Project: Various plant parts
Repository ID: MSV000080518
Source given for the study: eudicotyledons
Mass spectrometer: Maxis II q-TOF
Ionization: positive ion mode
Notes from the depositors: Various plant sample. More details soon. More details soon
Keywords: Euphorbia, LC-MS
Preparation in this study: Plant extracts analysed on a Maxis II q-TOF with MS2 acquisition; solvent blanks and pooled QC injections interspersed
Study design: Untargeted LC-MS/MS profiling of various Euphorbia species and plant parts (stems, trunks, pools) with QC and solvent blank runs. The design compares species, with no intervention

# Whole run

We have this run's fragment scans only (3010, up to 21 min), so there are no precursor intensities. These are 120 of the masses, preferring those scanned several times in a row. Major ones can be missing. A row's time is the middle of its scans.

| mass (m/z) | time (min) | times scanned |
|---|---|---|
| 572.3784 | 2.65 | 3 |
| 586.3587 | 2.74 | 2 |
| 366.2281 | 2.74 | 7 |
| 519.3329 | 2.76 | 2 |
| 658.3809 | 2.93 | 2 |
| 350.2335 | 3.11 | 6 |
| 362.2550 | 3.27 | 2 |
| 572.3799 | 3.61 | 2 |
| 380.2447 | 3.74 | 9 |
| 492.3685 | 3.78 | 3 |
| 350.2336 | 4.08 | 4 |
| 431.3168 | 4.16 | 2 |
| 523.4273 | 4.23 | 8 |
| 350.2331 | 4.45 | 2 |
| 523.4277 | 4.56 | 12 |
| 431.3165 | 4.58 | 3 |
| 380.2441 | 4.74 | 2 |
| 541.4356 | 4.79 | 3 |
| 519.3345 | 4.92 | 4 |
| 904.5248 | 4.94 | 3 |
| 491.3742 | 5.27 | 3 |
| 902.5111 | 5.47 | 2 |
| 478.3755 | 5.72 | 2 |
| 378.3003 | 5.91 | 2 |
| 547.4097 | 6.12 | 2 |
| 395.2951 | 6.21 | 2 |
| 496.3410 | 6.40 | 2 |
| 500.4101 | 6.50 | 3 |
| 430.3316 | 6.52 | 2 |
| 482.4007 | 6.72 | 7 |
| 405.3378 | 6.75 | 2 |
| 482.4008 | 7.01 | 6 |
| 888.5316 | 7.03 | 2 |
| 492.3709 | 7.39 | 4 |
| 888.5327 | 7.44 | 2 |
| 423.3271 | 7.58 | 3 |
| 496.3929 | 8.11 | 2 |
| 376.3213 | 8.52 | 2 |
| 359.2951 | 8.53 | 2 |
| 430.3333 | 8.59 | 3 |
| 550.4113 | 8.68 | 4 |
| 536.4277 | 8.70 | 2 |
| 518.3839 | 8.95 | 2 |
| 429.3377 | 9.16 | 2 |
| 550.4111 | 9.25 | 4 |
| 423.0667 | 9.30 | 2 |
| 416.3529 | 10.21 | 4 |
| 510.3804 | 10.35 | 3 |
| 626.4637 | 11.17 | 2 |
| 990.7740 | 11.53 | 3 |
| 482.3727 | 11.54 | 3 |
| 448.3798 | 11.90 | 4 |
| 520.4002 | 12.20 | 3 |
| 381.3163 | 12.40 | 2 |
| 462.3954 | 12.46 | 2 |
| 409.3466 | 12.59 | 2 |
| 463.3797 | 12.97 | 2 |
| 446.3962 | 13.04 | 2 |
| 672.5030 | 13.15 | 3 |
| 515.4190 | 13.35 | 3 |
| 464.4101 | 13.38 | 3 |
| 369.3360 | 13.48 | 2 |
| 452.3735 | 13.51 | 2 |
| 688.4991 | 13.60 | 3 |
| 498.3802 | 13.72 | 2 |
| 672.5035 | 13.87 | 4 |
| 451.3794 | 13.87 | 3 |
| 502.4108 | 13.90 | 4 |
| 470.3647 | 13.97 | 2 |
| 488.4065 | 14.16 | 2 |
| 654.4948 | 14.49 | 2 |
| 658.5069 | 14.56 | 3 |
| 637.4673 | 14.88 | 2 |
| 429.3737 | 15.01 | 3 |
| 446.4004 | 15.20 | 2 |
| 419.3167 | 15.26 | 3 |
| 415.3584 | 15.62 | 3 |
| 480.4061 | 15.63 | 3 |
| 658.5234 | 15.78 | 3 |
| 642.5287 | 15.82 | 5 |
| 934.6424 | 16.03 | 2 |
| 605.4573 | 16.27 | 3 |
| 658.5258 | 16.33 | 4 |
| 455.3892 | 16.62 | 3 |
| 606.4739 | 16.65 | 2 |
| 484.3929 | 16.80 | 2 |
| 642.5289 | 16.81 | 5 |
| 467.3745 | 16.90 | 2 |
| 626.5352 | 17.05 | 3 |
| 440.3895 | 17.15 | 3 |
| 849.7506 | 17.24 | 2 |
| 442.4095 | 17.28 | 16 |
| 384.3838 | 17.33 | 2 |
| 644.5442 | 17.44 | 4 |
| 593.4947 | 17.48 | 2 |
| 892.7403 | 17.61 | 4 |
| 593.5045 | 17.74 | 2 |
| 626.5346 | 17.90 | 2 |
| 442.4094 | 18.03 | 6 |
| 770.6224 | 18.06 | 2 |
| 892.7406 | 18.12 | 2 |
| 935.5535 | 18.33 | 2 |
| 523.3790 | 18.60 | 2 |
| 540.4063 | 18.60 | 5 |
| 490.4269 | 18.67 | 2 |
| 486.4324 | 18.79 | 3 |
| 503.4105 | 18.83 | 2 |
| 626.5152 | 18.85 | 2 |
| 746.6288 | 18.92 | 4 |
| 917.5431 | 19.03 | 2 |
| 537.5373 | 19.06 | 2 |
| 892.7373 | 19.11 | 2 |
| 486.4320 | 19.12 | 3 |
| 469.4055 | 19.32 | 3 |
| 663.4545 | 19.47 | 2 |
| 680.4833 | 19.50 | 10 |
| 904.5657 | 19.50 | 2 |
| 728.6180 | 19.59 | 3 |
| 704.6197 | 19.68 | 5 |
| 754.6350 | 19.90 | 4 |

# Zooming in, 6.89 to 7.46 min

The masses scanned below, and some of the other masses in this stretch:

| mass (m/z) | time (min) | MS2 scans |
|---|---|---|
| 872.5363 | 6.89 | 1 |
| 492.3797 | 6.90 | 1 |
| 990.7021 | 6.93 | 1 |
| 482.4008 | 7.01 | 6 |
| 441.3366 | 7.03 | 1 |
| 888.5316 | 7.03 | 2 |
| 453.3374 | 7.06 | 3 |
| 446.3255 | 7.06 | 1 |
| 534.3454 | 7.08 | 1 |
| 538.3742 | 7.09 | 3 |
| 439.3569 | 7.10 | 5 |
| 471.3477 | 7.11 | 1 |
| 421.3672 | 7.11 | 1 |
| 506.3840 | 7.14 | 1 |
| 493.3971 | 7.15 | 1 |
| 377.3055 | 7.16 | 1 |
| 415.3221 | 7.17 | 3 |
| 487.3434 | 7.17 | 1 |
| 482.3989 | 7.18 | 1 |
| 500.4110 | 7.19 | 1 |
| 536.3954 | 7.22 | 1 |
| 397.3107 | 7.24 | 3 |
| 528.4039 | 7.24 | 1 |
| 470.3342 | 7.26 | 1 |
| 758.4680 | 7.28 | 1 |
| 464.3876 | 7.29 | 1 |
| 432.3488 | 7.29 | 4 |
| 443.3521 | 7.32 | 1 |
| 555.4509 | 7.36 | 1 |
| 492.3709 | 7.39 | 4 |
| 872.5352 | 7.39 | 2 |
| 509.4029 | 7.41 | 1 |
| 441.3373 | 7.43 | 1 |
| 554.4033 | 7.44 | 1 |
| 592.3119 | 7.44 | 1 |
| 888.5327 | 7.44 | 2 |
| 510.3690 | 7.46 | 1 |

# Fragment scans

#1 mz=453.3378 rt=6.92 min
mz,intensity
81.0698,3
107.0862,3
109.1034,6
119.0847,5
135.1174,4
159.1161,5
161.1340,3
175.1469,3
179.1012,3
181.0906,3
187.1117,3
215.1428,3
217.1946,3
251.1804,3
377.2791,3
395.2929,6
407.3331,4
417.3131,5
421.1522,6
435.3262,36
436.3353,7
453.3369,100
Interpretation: The ion is C30H45O3+. Confidence 0.98.
Annotated peaks: 81.0698 C6H9+; 107.0862 C8H11+; 119.0847 C9H11+; 159.1161 C12H15+; 187.1117 C13H15O+; 215.1428 C15H19O+; 217.1946 C16H25+; 251.1804 C19H23+; 395.2929 C27H39O2+; 417.3131 C30H41O+; 435.3262 C30H43O2+; 436.3353 C30H44O2+•; 453.3369 C30H45O3+ precursor

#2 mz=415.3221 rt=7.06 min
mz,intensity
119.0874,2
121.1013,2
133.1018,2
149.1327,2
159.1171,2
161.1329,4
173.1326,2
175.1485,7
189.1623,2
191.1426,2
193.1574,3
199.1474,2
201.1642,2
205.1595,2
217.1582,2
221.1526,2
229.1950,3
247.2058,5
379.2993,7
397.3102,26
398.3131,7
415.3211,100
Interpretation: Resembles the [M+H]+ spectrum of 9-acetyl-17-hydroxy-10,14-dimethyl-20-oxahexacyclo[11.9.0.0<2,10>.0<4,9>.0<14, 19>.0<19,21>]docosane (CC(=O)C12CCCCC1CC1C3CC4OC45CC(O)CCC5(C)C3CCC12C, m/z 387.2894); the precursor differs by +C2H4. That gives C27H42O3 ([M+H]+). The link is tentative.
Annotated peaks: 159.1171 C12H15+; 173.1326 C13H17+; 191.1426 C13H19O+; 199.1474 C15H19+; 201.1642 C15H21+; 205.1595 C14H21O+; 217.1582 C15H21O+; 221.1526 C14H21O2+; 229.1950 C17H25+; 379.2993 C27H39O+; 397.3102 C27H41O2+; 415.3211 C27H43O3+ precursor

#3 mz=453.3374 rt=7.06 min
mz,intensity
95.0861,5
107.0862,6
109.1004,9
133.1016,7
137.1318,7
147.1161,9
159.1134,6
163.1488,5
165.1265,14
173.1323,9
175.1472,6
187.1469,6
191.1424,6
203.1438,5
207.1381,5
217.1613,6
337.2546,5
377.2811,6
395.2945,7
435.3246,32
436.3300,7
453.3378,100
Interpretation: The ion is C30H45O3+. Confidence 0.98.
Annotated peaks: 95.0861 C7H11+; 107.0862 C8H11+; 109.1004 C8H13+; 137.1318 C10H17+; 165.1265 C11H17O+; 173.1323 C13H17+; 191.1424 C13H19O+; 203.1438 C14H19O+; 207.1381 C13H19O2+; 395.2945 C27H39O2+; 435.3246 C30H43O2+; 453.3378 C30H45O3+ precursor

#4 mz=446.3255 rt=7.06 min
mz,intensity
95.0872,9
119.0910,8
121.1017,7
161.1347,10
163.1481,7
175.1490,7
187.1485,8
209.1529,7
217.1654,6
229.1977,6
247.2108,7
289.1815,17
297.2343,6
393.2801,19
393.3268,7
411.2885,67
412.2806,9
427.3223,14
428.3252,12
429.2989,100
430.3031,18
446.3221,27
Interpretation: Tentative composition C27H44NO4+. Confidence 0.57.
Annotated peaks: 187.1485 C14H19+; 209.1529 C13H21O2+; 393.2801 C27H37O2+; 411.2885 C27H39O3+; 429.2989 C27H41O4+; 446.3221 C27H44NO4+ precursor

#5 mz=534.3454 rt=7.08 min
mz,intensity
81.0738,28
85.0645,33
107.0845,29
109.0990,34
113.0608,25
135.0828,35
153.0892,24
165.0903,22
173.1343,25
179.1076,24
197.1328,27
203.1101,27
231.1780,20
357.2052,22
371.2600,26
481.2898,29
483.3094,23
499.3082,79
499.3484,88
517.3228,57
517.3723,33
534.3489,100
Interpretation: Precursor loses H2O + NH3 to 499.3082.

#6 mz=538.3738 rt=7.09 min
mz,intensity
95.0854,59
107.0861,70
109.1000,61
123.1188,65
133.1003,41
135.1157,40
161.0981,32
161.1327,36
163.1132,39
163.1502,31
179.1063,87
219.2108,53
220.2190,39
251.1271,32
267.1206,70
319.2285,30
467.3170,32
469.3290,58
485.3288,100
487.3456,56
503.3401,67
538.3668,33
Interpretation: Tentative composition C30H52NO7+. This scan alone may not settle the call.

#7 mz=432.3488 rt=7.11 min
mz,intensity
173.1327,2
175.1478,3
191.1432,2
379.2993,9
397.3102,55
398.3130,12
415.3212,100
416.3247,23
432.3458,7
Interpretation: The ion is C27H46NO3+. Confidence 1.00. Likely class: Steroids and steroid derivatives.
Annotated peaks: 379.2993 C27H39O+; 397.3102 C27H41O2+; 415.3212 C27H43O3+; 432.3458 C27H46NO3+ precursor

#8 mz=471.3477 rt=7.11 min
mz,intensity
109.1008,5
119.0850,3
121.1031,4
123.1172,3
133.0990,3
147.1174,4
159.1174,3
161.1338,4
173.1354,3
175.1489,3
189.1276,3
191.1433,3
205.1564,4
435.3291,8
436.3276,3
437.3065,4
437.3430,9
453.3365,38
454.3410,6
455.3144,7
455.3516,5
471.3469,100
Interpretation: The ion is C30H47O4+. Confidence 1.00.
Annotated peaks: 109.1008 C8H13+; 119.0850 C9H11+; 159.1174 C12H15+; 189.1276 C13H17O+; 191.1433 C13H19O+; 437.3065 C29H41O3+; 453.3365 C30H45O3+; 455.3144 C29H43O4+; 471.3469 C30H47O4+ precursor

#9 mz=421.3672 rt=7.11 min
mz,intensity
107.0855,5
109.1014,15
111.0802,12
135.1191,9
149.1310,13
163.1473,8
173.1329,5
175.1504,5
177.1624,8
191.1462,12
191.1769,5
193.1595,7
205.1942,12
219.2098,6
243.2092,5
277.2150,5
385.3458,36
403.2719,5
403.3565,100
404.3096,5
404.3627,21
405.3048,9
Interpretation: The ion is C27H49O3+. Confidence 0.98.
Annotated peaks: 107.0855 C8H11+; 109.1014 C8H13+; 111.0802 C7H11O+; 173.1329 C13H17+; 193.1595 C13H21O+; 205.1942 C15H25+; 219.2098 C16H27+; 277.2150 C18H29O2+; 385.3458 C27H45O+; 403.3565 C27H47O2+

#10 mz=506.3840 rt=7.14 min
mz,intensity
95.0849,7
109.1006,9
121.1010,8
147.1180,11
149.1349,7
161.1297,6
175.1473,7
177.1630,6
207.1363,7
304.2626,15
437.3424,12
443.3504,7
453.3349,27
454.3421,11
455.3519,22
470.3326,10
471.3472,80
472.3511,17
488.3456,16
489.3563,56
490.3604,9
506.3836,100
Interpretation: Tentative composition C30H52NO5+. Confidence 0.75.
Annotated peaks: 95.0849 C7H11+; 109.1006 C8H13+; 177.1630 C13H21+; 304.2626 C20H34NO+; 443.3504 C29H47O3+; 453.3349 C30H45O3+; 454.3421 C30H46O3+•; 471.3472 C30H47O4+; 489.3563 C30H49O5+; 506.3836 C30H52NO5+ precursor

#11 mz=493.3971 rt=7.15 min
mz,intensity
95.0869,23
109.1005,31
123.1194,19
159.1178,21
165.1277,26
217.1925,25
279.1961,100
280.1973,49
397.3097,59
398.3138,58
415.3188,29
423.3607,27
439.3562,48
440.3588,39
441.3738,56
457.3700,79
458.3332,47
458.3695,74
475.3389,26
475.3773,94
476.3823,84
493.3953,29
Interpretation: Low-mass fragments fit 165.1277 C11H17O+, 109.1005 C8H13+.

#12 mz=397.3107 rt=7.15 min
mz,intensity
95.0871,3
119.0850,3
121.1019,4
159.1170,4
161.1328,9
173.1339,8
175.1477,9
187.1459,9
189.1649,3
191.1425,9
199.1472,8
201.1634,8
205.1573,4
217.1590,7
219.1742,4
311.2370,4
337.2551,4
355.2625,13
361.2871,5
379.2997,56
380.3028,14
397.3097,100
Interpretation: The ion is C27H41O2+. Confidence 1.00.
Annotated peaks: 119.0850 C9H11+; 159.1170 C12H15+; 191.1425 C13H19O+; 199.1472 C15H19+; 201.1634 C15H21+; 217.1590 C15H21O+; 219.1742 C15H23O+; 311.2370 C22H31O+; 355.2625 C24H35O2+; 361.2871 C27H37+; 379.2997 C27H39O+; 397.3097 C27H41O2+ precursor

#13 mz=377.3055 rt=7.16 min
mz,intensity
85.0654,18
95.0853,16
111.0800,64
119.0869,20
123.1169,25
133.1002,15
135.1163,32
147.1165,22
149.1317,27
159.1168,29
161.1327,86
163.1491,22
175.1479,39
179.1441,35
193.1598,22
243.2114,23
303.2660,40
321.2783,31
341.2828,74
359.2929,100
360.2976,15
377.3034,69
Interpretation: The ion is C24H41O3+. Confidence 1.00.
Annotated peaks: 85.0654 C5H9O+; 95.0853 C7H11+; 111.0800 C7H11O+; 159.1168 C12H15+; 243.2114 C18H27+; 321.2783 C21H37O2+; 341.2828 C24H37O+; 359.2929 C24H39O2+; 377.3034 C24H41O3+ precursor

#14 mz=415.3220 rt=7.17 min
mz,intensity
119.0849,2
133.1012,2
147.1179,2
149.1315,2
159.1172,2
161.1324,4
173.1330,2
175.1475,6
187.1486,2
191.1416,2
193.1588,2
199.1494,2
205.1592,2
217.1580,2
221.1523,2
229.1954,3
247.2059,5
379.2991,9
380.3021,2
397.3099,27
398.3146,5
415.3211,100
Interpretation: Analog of 9-acetyl-17-hydroxy-10,14-dimethyl-20-oxahexacyclo[11.9.0.0<2,10>.0<4,9>.0<14, 19>.0<19,21>]docosane (CC(=O)C12CCCCC1CC1C3CC4OC45CC(O)CCC5(C)C3CCC12C); mass difference +28.0313, +C2H4. That gives C27H42O3 ([M+H]+). Treat the relationship as a lead only.
Annotated peaks: 119.0849 C9H11+; 159.1172 C12H15+; 173.1330 C13H17+; 187.1486 C14H19+; 193.1588 C13H21O+; 205.1592 C14H21O+; 217.1580 C15H21O+; 229.1954 C17H25+; 379.2991 C27H39O+; 397.3099 C27H41O2+; 415.3211 C27H43O3+ precursor

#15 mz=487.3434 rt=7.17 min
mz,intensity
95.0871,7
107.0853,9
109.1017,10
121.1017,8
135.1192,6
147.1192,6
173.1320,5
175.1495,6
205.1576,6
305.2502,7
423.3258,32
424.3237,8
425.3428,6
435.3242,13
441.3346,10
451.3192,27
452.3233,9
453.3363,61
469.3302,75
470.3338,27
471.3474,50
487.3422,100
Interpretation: The ion is C30H47O5+. Confidence 0.91.
Annotated peaks: 107.0853 C8H11+; 109.1017 C8H13+; 173.1320 C13H17+; 205.1576 C14H21O+; 423.3258 C29H43O2+; 425.3428 C29H45O2+; 441.3346 C29H45O3+; 451.3192 C30H43O3+; 469.3302 C30H45O4+; 487.3422 C30H47O5+ precursor

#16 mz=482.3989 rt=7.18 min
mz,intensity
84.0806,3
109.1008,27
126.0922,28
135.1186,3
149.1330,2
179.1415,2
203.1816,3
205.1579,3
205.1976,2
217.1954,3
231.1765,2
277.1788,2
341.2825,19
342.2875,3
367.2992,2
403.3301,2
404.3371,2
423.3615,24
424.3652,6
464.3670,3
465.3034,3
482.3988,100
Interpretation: Tentative composition C32H52NO2+. Another ion of the same compound would help confirm this. Confidence 0.76.
Annotated peaks: 84.0806 C5H10N+; 109.1008 C8H13+; 126.0922 C7H12NO+; 205.1579 C14H21O+; 217.1954 C16H25+; 341.2825 C24H37O+; 367.2992 C26H39O+; 423.3615 C30H47O+; 464.3670 C32H48O2+•; 482.3988 C32H52NO2+ precursor

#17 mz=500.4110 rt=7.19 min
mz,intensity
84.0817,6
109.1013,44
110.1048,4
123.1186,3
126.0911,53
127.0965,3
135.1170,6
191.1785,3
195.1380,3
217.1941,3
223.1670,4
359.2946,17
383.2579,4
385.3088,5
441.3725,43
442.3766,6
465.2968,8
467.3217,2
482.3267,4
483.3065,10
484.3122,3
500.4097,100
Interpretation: Tentative composition C32H54NO3+. Confidence 0.80.
Annotated peaks: 84.0817 C5H10N+; 109.1013 C8H13+; 126.0911 C7H12NO+; 191.1785 C14H23+; 195.1380 C12H19O2+; 217.1941 C16H25+; 359.2946 C24H39O2+; 385.3088 C26H41O2+; 441.3725 C30H49O2+; 500.4097 C32H54NO3+ precursor

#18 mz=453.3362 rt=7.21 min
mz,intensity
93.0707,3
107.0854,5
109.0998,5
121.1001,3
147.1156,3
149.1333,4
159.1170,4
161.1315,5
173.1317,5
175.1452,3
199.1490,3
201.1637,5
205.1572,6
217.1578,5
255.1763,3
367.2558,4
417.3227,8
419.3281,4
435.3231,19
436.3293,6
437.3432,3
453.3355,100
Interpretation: Tentative composition C30H45O3+.

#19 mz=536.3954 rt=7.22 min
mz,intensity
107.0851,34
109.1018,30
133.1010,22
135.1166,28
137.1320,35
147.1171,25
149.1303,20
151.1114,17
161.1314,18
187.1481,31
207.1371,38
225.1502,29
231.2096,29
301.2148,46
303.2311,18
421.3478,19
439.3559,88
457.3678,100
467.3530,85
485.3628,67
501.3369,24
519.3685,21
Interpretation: The ion is C31H54NO6+. Confidence 0.99.
Annotated peaks: 107.0851 C8H11+; 109.1018 C8H13+; 137.1320 C10H17+; 151.1114 C10H15O+; 187.1481 C14H19+; 207.1371 C13H19O2+; 225.1502 C16H19N+•; 231.2096 C17H27+; 301.2148 C20H29O2+; 303.2311 C20H31O2+; 421.3478 C30H45O+; 439.3559 C30H47O2+; 457.3678 C30H49O3+; 519.3685 C31H51O6+

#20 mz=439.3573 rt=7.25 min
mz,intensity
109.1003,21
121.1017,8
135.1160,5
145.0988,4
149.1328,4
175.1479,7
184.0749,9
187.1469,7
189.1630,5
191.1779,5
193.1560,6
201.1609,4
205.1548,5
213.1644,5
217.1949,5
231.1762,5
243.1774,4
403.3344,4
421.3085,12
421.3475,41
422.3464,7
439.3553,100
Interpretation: The ion is C30H47O2+. Confidence 0.98.
Annotated peaks: 109.1003 C8H13+; 189.1630 C14H21+; 213.1644 C16H21+; 217.1949 C16H25+; 403.3344 C30H43+; 421.3475 C30H45O+; 439.3553 C30H47O2+ precursor

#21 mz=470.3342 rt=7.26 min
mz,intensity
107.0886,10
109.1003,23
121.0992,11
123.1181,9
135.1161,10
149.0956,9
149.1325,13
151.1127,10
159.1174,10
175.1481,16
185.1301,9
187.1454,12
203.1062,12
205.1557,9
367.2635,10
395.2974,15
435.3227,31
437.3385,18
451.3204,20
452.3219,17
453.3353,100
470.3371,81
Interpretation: Tentative composition C30H45O4+. The selected precursor is its M+1 isotope peak.

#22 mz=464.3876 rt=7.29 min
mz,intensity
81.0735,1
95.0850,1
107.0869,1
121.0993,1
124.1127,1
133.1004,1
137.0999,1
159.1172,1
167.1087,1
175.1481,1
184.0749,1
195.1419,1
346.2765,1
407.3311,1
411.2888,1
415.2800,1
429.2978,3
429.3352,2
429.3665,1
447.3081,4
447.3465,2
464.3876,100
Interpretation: Low-mass fragments fit 159.1172 C12H15+, 124.1127 C8H14N+, 95.0850 C7H11+.

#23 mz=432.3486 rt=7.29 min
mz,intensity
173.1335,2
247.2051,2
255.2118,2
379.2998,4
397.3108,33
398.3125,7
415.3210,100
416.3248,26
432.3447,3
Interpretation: The ion is C27H46NO3+. Confidence 1.00. Likely class: Steroids and steroid derivatives.
Annotated peaks: 379.2998 C27H39O+; 397.3108 C27H41O2+; 415.3210 C27H43O3+; 432.3447 C27H46NO3+ precursor

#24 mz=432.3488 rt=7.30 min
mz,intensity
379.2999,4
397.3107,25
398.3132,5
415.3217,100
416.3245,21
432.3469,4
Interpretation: Likely formula C27H42O3 ([M+NH4]+, ion C27H46NO3+). Confidence 0.97. Likely class: Steroids and steroid derivatives.
Annotated peaks: 397.3107 C27H41O2+; 415.3217 C27H43O3+; 432.3469 C27H46NO3+ precursor

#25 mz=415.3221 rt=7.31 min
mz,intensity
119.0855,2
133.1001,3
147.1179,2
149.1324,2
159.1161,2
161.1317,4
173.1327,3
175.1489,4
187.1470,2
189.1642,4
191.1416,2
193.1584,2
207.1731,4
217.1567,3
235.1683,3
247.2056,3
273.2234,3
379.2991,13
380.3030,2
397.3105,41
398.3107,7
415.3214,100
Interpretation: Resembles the [M+H-H2O]+ spectrum of a known compound (CC(CCC(=O)O)C1CCC2C3CC(=O)C4CC(O)CCC4(C)C3CCC12C, m/z 373.2737); the precursor differs by +C3H6. Ion formula C27H43O3+. The link is tentative.
Annotated peaks: 119.0855 C9H11+; 159.1161 C12H15+; 173.1327 C13H17+; 187.1470 C14H19+; 189.1642 C14H21+; 193.1584 C13H21O+; 379.2991 C27H39O+; 397.3105 C27H41O2+; 415.3214 C27H43O3+ precursor

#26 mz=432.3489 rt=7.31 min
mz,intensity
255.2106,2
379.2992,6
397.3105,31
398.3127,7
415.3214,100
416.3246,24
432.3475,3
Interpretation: The ion is C27H46NO3+. Confidence 1.00. Likely class: Steroids and steroid derivatives.
Annotated peaks: 379.2992 C27H39O+; 397.3105 C27H41O2+; 415.3214 C27H43O3+; 432.3475 C27H46NO3+ precursor

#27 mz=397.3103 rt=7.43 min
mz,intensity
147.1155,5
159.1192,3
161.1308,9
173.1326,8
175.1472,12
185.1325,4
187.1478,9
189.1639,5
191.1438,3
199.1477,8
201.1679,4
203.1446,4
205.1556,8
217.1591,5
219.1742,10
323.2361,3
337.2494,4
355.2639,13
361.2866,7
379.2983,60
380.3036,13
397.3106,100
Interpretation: The ion is C27H41O2+. Confidence 1.00.
Annotated peaks: 173.1326 C13H17+; 185.1325 C14H17+; 187.1478 C14H19+; 189.1639 C14H21+; 191.1438 C13H19O+; 199.1477 C15H19+; 217.1591 C15H21O+; 219.1742 C15H23O+; 323.2361 C23H31O+; 355.2639 C24H35O2+; 379.2983 C27H39O+; 397.3106 C27H41O2+ precursor

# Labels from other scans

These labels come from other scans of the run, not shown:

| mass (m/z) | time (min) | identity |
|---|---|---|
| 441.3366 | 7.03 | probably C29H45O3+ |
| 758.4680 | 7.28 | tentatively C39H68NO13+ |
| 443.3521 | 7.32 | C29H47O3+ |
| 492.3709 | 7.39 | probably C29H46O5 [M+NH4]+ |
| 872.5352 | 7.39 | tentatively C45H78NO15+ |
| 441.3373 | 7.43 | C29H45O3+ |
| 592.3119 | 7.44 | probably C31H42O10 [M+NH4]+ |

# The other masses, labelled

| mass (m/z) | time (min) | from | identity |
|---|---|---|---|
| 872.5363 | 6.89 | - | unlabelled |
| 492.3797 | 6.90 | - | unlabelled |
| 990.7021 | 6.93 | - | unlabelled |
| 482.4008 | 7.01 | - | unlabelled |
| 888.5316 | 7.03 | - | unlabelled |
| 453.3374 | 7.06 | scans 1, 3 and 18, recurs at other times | C30H45O3+ (perhaps background, or a peak's tail) |
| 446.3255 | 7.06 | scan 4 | tentatively C27H44NO4+ |
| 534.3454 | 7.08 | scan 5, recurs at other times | unlabelled (perhaps background, or a peak's tail) |
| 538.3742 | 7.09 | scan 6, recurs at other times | tentatively C30H52NO7+ (perhaps background, or a peak's tail) |
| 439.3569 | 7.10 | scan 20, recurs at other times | C30H47O2+ (perhaps background, or a peak's tail) |
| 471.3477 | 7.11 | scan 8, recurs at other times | C30H47O4+ (perhaps background, or a peak's tail) |
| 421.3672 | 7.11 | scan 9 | C27H49O3+ |
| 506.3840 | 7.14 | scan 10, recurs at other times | tentatively C30H52NO5+ (perhaps background, or a peak's tail) |
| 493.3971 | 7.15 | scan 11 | unlabelled |
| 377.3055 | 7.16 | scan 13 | C24H41O3+ |
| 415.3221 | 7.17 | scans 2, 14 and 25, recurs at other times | probably C27H42O3 [M+H]+ (perhaps background, or a peak's tail) |
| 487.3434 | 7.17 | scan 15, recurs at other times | C30H47O5+ (perhaps background, or a peak's tail) |
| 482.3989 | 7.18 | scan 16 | tentatively C32H52NO2+ |
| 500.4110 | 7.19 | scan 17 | tentatively C32H54NO3+ |
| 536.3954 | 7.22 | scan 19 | C31H54NO6+ |
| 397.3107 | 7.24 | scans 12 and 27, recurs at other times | C27H41O2+ (perhaps background, or a peak's tail) |
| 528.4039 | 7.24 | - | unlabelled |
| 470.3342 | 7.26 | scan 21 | perhaps an isotope peak of C30H45O4+ |
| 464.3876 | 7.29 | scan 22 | unlabelled |
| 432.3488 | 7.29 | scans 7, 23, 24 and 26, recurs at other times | probably C27H42O3 [M+NH4]+ (perhaps background, or a peak's tail) |
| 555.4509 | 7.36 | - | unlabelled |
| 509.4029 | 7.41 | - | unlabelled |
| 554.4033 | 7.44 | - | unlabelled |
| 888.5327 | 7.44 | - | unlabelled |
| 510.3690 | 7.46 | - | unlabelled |